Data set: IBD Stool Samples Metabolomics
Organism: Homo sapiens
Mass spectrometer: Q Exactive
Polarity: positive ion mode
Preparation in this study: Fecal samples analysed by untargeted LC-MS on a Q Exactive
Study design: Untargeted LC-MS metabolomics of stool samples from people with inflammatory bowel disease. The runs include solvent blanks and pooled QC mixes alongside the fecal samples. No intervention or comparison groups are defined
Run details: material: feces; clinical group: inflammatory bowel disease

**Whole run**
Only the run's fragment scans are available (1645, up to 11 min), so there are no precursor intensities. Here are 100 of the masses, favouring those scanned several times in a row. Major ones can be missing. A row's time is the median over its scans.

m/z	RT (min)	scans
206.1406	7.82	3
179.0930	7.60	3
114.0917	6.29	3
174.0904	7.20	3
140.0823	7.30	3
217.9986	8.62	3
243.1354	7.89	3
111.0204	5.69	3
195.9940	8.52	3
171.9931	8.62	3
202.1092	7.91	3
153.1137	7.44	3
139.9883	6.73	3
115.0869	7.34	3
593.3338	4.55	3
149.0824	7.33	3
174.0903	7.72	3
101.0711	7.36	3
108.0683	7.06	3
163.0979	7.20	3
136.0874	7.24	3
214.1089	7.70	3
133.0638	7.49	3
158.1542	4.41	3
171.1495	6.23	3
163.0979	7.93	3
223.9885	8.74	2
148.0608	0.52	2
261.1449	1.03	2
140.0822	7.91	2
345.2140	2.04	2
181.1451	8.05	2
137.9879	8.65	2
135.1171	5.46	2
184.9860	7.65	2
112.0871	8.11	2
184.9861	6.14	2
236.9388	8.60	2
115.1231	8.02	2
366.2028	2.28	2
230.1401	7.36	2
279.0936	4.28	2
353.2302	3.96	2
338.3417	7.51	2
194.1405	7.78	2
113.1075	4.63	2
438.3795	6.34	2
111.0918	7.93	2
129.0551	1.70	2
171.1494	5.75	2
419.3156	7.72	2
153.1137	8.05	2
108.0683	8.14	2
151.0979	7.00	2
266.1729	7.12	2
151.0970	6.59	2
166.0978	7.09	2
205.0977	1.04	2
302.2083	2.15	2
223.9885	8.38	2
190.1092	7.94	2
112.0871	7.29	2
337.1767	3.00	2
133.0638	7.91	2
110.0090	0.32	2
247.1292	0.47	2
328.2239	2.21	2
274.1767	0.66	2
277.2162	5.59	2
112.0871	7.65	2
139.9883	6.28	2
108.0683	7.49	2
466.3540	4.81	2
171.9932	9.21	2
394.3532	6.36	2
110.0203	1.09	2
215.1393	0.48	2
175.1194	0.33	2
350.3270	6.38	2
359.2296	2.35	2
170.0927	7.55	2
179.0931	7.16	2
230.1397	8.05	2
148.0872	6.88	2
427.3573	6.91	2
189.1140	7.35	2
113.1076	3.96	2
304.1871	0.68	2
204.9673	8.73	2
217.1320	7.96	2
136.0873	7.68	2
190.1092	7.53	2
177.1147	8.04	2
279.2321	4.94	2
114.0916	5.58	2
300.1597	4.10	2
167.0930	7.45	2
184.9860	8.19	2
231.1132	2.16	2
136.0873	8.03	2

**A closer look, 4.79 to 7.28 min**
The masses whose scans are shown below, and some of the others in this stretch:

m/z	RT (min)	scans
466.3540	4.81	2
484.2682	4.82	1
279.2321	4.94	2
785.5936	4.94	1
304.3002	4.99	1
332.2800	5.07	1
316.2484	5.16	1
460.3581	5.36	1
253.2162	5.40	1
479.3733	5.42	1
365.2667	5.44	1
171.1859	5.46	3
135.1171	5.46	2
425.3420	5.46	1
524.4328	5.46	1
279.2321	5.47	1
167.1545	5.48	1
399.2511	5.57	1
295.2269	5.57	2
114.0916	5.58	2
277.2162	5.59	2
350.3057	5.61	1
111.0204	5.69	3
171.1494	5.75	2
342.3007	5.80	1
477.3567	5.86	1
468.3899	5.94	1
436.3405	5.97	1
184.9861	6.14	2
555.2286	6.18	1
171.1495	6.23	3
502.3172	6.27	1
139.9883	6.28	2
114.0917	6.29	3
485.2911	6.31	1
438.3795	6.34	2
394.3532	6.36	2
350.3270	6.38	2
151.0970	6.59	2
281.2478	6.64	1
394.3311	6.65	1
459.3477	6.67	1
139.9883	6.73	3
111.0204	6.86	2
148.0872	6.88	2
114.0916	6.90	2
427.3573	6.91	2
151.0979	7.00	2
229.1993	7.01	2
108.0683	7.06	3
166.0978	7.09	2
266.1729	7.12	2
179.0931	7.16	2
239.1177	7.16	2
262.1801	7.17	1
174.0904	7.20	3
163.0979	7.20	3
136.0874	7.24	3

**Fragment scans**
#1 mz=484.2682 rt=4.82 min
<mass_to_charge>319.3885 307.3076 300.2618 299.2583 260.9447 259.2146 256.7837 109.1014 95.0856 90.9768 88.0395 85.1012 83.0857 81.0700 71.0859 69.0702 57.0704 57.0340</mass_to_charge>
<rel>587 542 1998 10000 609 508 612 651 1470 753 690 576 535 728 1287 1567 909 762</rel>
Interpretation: Ion formula C21H43NO9P+; adduct and structure open. Confidence 1.00. Likely class: Glycerophospholipids.
Assigned peaks: 299.2583: C18H35O3+; 109.1014: C8H13+; 95.0856: C7H11+; 88.0395: C3H6NO2+; 85.1012: C6H13+; 83.0857: C6H11+; 81.0700: C6H9+; 71.0859: C5H11+; 69.0702: C5H9+; 57.0704: C4H9+; 57.0340: C3H5O+

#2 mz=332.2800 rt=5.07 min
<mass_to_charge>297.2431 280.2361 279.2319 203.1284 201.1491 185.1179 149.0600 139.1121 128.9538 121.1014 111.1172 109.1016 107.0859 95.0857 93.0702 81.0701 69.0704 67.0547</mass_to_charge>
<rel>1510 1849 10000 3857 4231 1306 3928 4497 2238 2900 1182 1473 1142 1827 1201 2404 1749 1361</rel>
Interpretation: C18H38NO4+; most likely C18H34O4 as [M+NH4]+. No structure assigned. Confidence 0.92.
Assigned peaks: 297.2431: C18H33O3+; 279.2319: C18H31O2+; 203.1284: C10H19O4+; 201.1491: C11H21O3+; 139.1121: C9H15O+; 121.1014: C9H13+; 111.1172: C8H15+; 109.1016: C8H13+; 107.0859: C8H11+; 95.0857: C7H11+; 93.0702: C7H9+; 81.0701: C6H9+; 69.0704: C5H9+; 67.0547: C5H7+
Ranked candidates for C18H34O4 [M+NH4]+: CCCCCCC(O)CC(=O)CCCCCCCCC(=O)O (in silico) (5%); 8-hydroxy-8-(3-octyloxiran-2-yl)octanoic acid, CCCCCCCCC1OC1C(O)CCCCCCC(=O)O (3%); other (92%)

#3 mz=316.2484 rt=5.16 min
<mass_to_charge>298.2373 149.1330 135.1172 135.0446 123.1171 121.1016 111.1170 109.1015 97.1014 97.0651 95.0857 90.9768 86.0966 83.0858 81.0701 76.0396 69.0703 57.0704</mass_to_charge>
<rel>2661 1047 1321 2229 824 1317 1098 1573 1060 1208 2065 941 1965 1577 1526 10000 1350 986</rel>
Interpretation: Level 3: related to the [M+H]+ ion of 3-hydroxytetradecanoyl glycine, CCCCCCCCCCCC(O)CC(=O)NCC(=O)O, with +CH2 (+14.0157 Da). Formula C17H33NO4, [M+H]+. The formula is firmer than the structure.
Assigned peaks: 149.1330: C11H17+; 135.1172: C10H15+; 123.1171: C9H15+; 121.1016: C9H13+; 111.1170: C8H15+; 109.1015: C8H13+; 97.1014: C7H13+; 97.0651: C6H9O+; 95.0857: C7H11+; 83.0858: C6H11+; 81.0701: C6H9+; 76.0396: C2H6NO2+; 69.0703: C5H9+; 57.0704: C4H9+

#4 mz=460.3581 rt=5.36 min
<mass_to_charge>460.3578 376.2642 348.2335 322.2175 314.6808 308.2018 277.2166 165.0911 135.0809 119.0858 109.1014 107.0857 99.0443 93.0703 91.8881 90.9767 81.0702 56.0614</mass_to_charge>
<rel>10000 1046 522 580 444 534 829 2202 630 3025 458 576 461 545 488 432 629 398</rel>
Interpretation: Low-mass fragments fit 135.0809 C9H11O+, 119.0858 C9H11+, 109.1014 C8H13+, 107.0857 C8H11+, 99.0443 C5H7O2+, 93.0703 C7H9+, 81.0702 C6H9+.

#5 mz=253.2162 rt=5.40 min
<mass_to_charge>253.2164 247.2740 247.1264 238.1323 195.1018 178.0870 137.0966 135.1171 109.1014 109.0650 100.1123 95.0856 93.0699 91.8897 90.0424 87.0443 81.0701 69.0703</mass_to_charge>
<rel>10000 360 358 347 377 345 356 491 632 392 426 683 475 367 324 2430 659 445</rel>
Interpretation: C16H29O2+; most likely C16H28O2 as [M+H]+. No structure assigned. Confidence 0.81.
Assigned peaks: 253.2164: C16H29O2+ (precursor); 137.0966: C9H13O+; 135.1171: C10H15+; 109.1014: C8H13+; 109.0650: C7H9O+; 95.0856: C7H11+; 93.0699: C7H9+; 87.0443: C4H7O2+; 81.0701: C6H9+; 69.0703: C5H9+

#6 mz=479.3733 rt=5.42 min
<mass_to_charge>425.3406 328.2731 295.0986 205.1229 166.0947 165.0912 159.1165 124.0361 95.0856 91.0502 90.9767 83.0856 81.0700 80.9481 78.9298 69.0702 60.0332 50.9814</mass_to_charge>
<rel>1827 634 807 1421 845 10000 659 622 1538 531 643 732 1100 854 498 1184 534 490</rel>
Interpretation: C29H51O5+; most likely C29H50O5 as [M+H]+. No structure assigned. Confidence 0.78. Likely class: Prenol lipids.
Assigned peaks: 205.1229: C13H17O2+; 165.0912: C10H13O2+; 159.1165: C12H15+; 95.0856: C7H11+; 83.0856: C6H11+; 81.0700: C6H9+; 69.0702: C5H9+

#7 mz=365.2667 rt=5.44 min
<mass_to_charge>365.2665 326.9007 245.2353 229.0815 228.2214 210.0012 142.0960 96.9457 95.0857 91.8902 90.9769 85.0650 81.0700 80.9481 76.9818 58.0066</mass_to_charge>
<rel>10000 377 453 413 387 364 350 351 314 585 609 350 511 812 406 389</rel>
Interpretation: Ion formula C20H38NaO4+; adduct and structure open. This ion alone may not settle the call.

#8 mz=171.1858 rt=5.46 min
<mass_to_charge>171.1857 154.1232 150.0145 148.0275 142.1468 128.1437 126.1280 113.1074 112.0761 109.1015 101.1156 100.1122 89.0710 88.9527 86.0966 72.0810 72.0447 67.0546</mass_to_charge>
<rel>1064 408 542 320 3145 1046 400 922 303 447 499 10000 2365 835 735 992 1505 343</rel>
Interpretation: C10H23N2+; most likely C10H22N2 as [M+H]+. No structure assigned. Confidence 0.87.
Assigned peaks: 171.1857: C10H23N2+ (precursor); 128.1437: C8H18N+; 126.1280: C8H16N+; 113.1074: C6H13N2+; 100.1122: C6H14N+; 86.0966: C5H12N+; 72.0810: C4H10N+
Ranked candidates for C10H22N2 [M+H]+: N,N,N',N'-tetraethylethene-1,2-diamine, CCN(C=CN(CC)CC)CC (17%); other (83%)

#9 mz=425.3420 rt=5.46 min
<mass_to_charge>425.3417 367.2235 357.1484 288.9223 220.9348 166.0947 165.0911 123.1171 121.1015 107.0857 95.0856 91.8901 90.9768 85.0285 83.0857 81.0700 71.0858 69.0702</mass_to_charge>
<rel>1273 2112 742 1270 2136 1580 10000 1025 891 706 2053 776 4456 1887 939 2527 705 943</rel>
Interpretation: [M+H]+ of C29H44O2; a weak lead is alpha-Tocotrienol, CC(C)=CCCC(C)=CCCC(C)=CCCC1(C)CCc2c(C)c(O)c(C)c(C)c2O1 or something close to it. Confidence 0.51.
Assigned peaks: 425.3417: C29H45O2+ (precursor); 165.0911: C10H13O2+; 123.1171: C9H15+; 121.1015: C9H13+; 107.0857: C8H11+; 95.0856: C7H11+; 85.0285: C4H5O2+; 83.0857: C6H11+; 81.0700: C6H9+; 71.0858: C5H11+; 69.0702: C5H9+
Ranked candidates for C29H44O2 [M+H]+: alpha-Tocotrienol, CC(C)=CCCC(C)=CCCC(C)=CCCC1(C)CCc2c(C)c(O)c(C)c(C)c2O1 (43%); C=C(CCC=C(C)CCC=C(C)CCC=C(C)C)CCc1c(C)c(O)c(C)c(C)c1O (9%); C=CC(=C(C)CCC=C(C)CCCC(C)C)C1(C)CCc2c(C)c(O)c(C)c(C)c2O1 (3%); other (45%)

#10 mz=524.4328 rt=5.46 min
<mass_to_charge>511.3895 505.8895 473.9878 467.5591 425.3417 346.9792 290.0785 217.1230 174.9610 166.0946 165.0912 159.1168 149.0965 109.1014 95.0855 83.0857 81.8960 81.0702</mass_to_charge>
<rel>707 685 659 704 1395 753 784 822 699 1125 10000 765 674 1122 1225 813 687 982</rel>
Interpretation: C31H58NO5+; most likely C31H54O5 as [M+NH4]+. No structure assigned. A better scan would help confirm this. Confidence 0.70.
Assigned peaks: 425.3417: C29H45O2+; 217.1230: C14H17O2+; 165.0912: C10H13O2+; 159.1168: C12H15+; 149.0965: C10H13O+; 109.1014: C8H13+; 95.0855: C7H11+; 83.0857: C6H11+; 81.0702: C6H9+

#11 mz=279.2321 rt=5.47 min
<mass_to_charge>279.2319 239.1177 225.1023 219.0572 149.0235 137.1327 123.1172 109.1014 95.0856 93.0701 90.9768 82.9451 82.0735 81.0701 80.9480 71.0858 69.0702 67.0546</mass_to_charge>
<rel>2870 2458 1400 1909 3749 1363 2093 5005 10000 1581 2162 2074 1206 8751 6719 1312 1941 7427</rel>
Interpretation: Tentatively the lipid FA 18:2;O (C18H32O3, [M+H-H2O]+). Confidence 0.53.
Assigned peaks: 279.2319: C18H31O2+ (precursor); 137.1327: C10H17+; 123.1172: C9H15+; 109.1014: C8H13+; 95.0856: C7H11+; 93.0701: C7H9+; 81.0701: C6H9+; 71.0858: C5H11+; 69.0702: C5H9+; 67.0546: C5H7+

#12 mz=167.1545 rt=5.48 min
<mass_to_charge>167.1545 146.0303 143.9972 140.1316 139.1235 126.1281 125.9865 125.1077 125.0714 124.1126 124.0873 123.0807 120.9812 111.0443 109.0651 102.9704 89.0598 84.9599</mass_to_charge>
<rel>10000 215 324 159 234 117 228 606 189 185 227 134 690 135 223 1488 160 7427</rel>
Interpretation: Best ion formula, uncertain: C10H19N2+. This spectrum alone may not be enough to confirm it.

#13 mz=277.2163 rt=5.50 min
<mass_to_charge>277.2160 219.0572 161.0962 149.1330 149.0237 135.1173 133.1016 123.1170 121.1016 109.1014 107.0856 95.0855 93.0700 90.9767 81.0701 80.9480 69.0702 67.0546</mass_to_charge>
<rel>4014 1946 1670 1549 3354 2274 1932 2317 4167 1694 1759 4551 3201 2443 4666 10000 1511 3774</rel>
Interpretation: Ion formula C18H29O2+; adduct and structure open. Confidence 1.00.
Assigned peaks: 277.2160: C18H29O2+ (precursor); 161.0962: C11H13O+; 149.1330: C11H17+; 135.1173: C10H15+; 133.1016: C10H13+; 123.1170: C9H15+; 121.1016: C9H13+; 109.1014: C8H13+; 107.0856: C8H11+; 95.0855: C7H11+; 93.0700: C7H9+; 81.0701: C6H9+; 69.0702: C5H9+; 67.0546: C5H7+

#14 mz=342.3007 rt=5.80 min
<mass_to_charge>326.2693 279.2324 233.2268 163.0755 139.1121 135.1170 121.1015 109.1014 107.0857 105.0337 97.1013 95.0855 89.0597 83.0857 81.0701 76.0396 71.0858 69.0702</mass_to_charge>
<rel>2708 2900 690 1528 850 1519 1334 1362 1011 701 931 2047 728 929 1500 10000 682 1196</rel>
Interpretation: Level 3: C20H39NO3 | [M+H]+ | N-Stearoylglycine or isomer | CCCCCCCCCCCCCCCCCC(=O)NCC(=O)O Chain, branch and double-bond positions are not determined. Class: Organic acids and derivatives > Carboxylic acids and derivatives.
Assigned peaks: 279.2324: C18H31O2+; 233.2268: C17H29+; 139.1121: C9H15O+; 135.1170: C10H15+; 121.1015: C9H13+; 109.1014: C8H13+; 107.0857: C8H11+; 97.1013: C7H13+; 95.0855: C7H11+; 83.0857: C6H11+; 81.0701: C6H9+; 76.0396: C2H6NO2+; 71.0858: C5H11+; 69.0702: C5H9+

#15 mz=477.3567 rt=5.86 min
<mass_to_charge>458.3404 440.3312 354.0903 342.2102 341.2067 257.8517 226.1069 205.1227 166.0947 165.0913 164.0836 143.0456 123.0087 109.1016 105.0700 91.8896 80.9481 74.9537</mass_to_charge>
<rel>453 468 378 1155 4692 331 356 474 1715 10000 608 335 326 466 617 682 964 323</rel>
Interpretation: C29H49O5+; most likely C29H48O5 as [M+H]+. No structure assigned. Confidence 0.91. Likely class: Prenol lipids.
Assigned peaks: 205.1227: C13H17O2+; 165.0913: C10H13O2+; 109.1016: C8H13+; 105.0700: C8H9+
Ranked candidates for C29H48O5 [M+H]+: Cc1c(C)c2c(c(C)c1O)CCC(C)(CCCC(C)CCCC(C)(O)CCCC(C)C(=O)O)O2 (in silico) (15%); CC1=C(C)C(=O)C(CCC(C)(O)CCCC(C)CCCC(C)CCCC(C)C(=O)O)=C(C)C1=O (7%); other (78%)

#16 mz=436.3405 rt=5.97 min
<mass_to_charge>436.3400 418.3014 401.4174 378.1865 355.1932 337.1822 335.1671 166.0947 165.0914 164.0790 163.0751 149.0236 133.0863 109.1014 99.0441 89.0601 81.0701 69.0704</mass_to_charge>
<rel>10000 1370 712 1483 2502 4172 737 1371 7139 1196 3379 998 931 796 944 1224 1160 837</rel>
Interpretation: C24H47NNaO4+; most likely C24H47NO4 as [M+Na]+. No structure assigned. Confidence 0.92. Likely class: Carboxylic acids and derivatives. This ion alone may not settle the call.
Assigned peaks: 436.3400: C24H47NNaO4+ (precursor); 165.0914: C10H13O2+; 163.0751: C10H11O2+; 109.1014: C8H13+; 99.0441: C5H7O2+; 81.0701: C6H9+; 69.0704: C5H9+

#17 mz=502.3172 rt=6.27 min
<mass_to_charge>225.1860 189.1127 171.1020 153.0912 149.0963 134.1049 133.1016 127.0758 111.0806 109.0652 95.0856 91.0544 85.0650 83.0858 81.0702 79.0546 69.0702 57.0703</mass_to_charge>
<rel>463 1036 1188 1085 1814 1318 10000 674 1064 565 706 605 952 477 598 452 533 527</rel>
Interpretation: Ion formula C29H44NO6+; adduct and structure open. Confidence 1.00. Likely class: Benzene and substituted derivatives.
Assigned peaks: 225.1860: C14H25O2+; 189.1127: C9H17O4+; 171.1020: C9H15O3+; 153.0912: C9H13O2+; 149.0963: C10H13O+; 133.1016: C10H13+; 127.0758: C7H11O2+; 111.0806: C7H11O+; 109.0652: C7H9O+; 95.0856: C7H11+; 91.0544: C7H7+; 85.0650: C5H9O+; 83.0858: C6H11+; 81.0702: C6H9+; 79.0546: C6H7+; 69.0702: C5H9+; 57.0703: C4H9+

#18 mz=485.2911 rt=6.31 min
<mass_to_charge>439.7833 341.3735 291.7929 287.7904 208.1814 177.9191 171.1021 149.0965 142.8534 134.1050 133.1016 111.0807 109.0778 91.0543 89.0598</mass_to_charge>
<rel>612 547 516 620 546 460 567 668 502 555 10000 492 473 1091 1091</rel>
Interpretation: [M+H]+ of C29H40O6; best candidate, uncertain: CCCc1ccc(C2OC(C(O)CO)C3OC(c4ccc(CCC)cc4)OC(CCC)C3O2)cc1. Confidence 0.58. Likely class: Benzene and substituted derivatives.
Assigned peaks: 171.1021: C9H15O3+; 149.0965: C10H13O+; 133.1016: C10H13+; 111.0807: C7H11O+; 91.0543: C7H7+
Ranked candidates for C29H40O6 [M+H]+: CCCc1ccc(C2OC(C(O)CO)C3OC(c4ccc(CCC)cc4)OC(CCC)C3O2)cc1 (58%); other (42%)

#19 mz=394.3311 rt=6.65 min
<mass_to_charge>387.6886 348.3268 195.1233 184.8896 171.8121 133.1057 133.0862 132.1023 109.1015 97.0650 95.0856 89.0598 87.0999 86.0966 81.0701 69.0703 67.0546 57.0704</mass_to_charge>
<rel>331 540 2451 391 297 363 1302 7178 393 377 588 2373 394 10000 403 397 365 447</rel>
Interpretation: C24H44NO3+; most likely C24H43NO3 as [M+H]+. No structure assigned. Confidence 0.95. Likely class: Carboxylic acids and derivatives.
Assigned peaks: 348.3268: C23H42NO+; 132.1023: C6H14NO2+; 95.0856: C7H11+; 86.0966: C5H12N+; 81.0701: C6H9+; 57.0704: C4H9+

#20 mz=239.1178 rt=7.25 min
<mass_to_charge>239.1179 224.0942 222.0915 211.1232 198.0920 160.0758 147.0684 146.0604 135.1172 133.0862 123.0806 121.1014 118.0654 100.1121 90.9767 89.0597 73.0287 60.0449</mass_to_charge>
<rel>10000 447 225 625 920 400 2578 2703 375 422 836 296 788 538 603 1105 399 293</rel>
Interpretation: Ion formula C15H15N2O+; adduct and structure open. Confidence 1.00.
Assigned peaks: 239.1179: C15H15N2O+ (precursor); 224.0942: C14H12N2O+•; 222.0915: C15H12NO+; 211.1232: C14H15N2+; 198.0920: C13H12NO+; 160.0758: C10H10NO+; 147.0684: C9H9NO+•; 146.0604: C9H8NO+; 123.0806: C8H11O+; 118.0654: C8H8N+; 60.0449: C2H6NO+

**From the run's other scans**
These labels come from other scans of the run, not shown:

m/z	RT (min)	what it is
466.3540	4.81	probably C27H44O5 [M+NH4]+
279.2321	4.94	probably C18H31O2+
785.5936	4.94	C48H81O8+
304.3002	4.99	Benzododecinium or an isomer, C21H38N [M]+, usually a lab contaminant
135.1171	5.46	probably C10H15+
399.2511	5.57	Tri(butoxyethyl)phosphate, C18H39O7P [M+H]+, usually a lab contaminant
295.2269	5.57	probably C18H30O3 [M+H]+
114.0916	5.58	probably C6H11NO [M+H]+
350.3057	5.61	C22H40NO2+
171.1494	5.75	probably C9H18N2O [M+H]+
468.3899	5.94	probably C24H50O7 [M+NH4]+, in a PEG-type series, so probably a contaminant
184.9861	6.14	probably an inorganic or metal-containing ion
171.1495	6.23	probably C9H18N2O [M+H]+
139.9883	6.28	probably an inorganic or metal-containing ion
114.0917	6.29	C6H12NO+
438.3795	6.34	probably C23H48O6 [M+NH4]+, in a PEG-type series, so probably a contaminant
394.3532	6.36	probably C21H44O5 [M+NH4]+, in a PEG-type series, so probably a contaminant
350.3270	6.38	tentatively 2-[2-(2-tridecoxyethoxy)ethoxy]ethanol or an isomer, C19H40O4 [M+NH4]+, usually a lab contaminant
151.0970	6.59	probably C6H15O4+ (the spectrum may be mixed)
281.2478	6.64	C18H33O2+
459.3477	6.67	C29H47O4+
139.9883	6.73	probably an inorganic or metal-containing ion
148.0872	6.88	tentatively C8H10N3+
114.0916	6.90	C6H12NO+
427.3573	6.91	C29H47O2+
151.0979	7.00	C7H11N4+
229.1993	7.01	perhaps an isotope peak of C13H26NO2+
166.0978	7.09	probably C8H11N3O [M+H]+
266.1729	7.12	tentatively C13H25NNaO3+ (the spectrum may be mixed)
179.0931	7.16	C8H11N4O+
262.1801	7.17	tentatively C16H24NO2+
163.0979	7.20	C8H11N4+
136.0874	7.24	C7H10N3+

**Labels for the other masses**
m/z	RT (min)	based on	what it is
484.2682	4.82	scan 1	C21H43NO9P+
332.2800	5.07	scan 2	probably C18H34O4 [M+NH4]+
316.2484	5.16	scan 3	probably C17H33NO4 [M+H]+
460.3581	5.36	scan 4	unknown
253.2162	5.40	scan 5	probably C16H28O2 [M+H]+
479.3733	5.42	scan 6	probably C29H50O5 [M+H]+
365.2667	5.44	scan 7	probably C20H38NaO4+
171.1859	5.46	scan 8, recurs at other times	probably C10H22N2 [M+H]+ (perhaps background, or a peak's tail)
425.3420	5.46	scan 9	tentatively alpha-Tocotrienol or an isomer, C29H44O2 [M+H]+
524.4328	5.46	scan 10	probably C31H54O5 [M+NH4]+
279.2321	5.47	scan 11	tentatively FA 18:2;O, C18H32O3 [M+H-H2O]+
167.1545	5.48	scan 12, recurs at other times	tentatively C10H19N2+ (perhaps background, or a peak's tail)
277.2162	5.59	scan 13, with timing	probably [M+H-H2O]+ of the molecule that gives 295.2269 (C18H30O3)
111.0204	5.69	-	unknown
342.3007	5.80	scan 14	tentatively N-Stearoylglycine or an isomer, C20H39NO3 [M+H]+
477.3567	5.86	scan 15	probably C29H48O5 [M+H]+
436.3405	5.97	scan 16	probably C24H47NO4 [M+Na]+
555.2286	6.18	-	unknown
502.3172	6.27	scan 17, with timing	probably [M+NH4]+ of the molecule that gives 485.2911 (C29H40O6)
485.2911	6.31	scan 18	tentatively CCCc1ccc(C2OC(C(O)CO)C3OC(c4ccc(CCC)cc4)OC(CCC)C3O2)cc1, C29H40O6 [M+H]+
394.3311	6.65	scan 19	probably C24H43NO3 [M+H]+
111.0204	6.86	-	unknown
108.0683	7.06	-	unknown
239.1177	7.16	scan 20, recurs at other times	C15H15N2O+ (perhaps background, or a peak's tail)
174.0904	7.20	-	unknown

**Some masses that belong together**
- At 5.57 min, 2 masses probably come from one molecule, C18H30O3: 295.2269 [M+H]+ and 277.2162 [M+H-H2O]+.
- At 6.31 min, 2 masses probably come from one molecule, tentatively CCCc1ccc(C2OC(C(O)CO)C3OC(c4ccc(CCC)cc4)OC(CCC)C3O2)cc1 (C29H40O6): 485.2911 [M+H]+ and 502.3172 [M+NH4]+.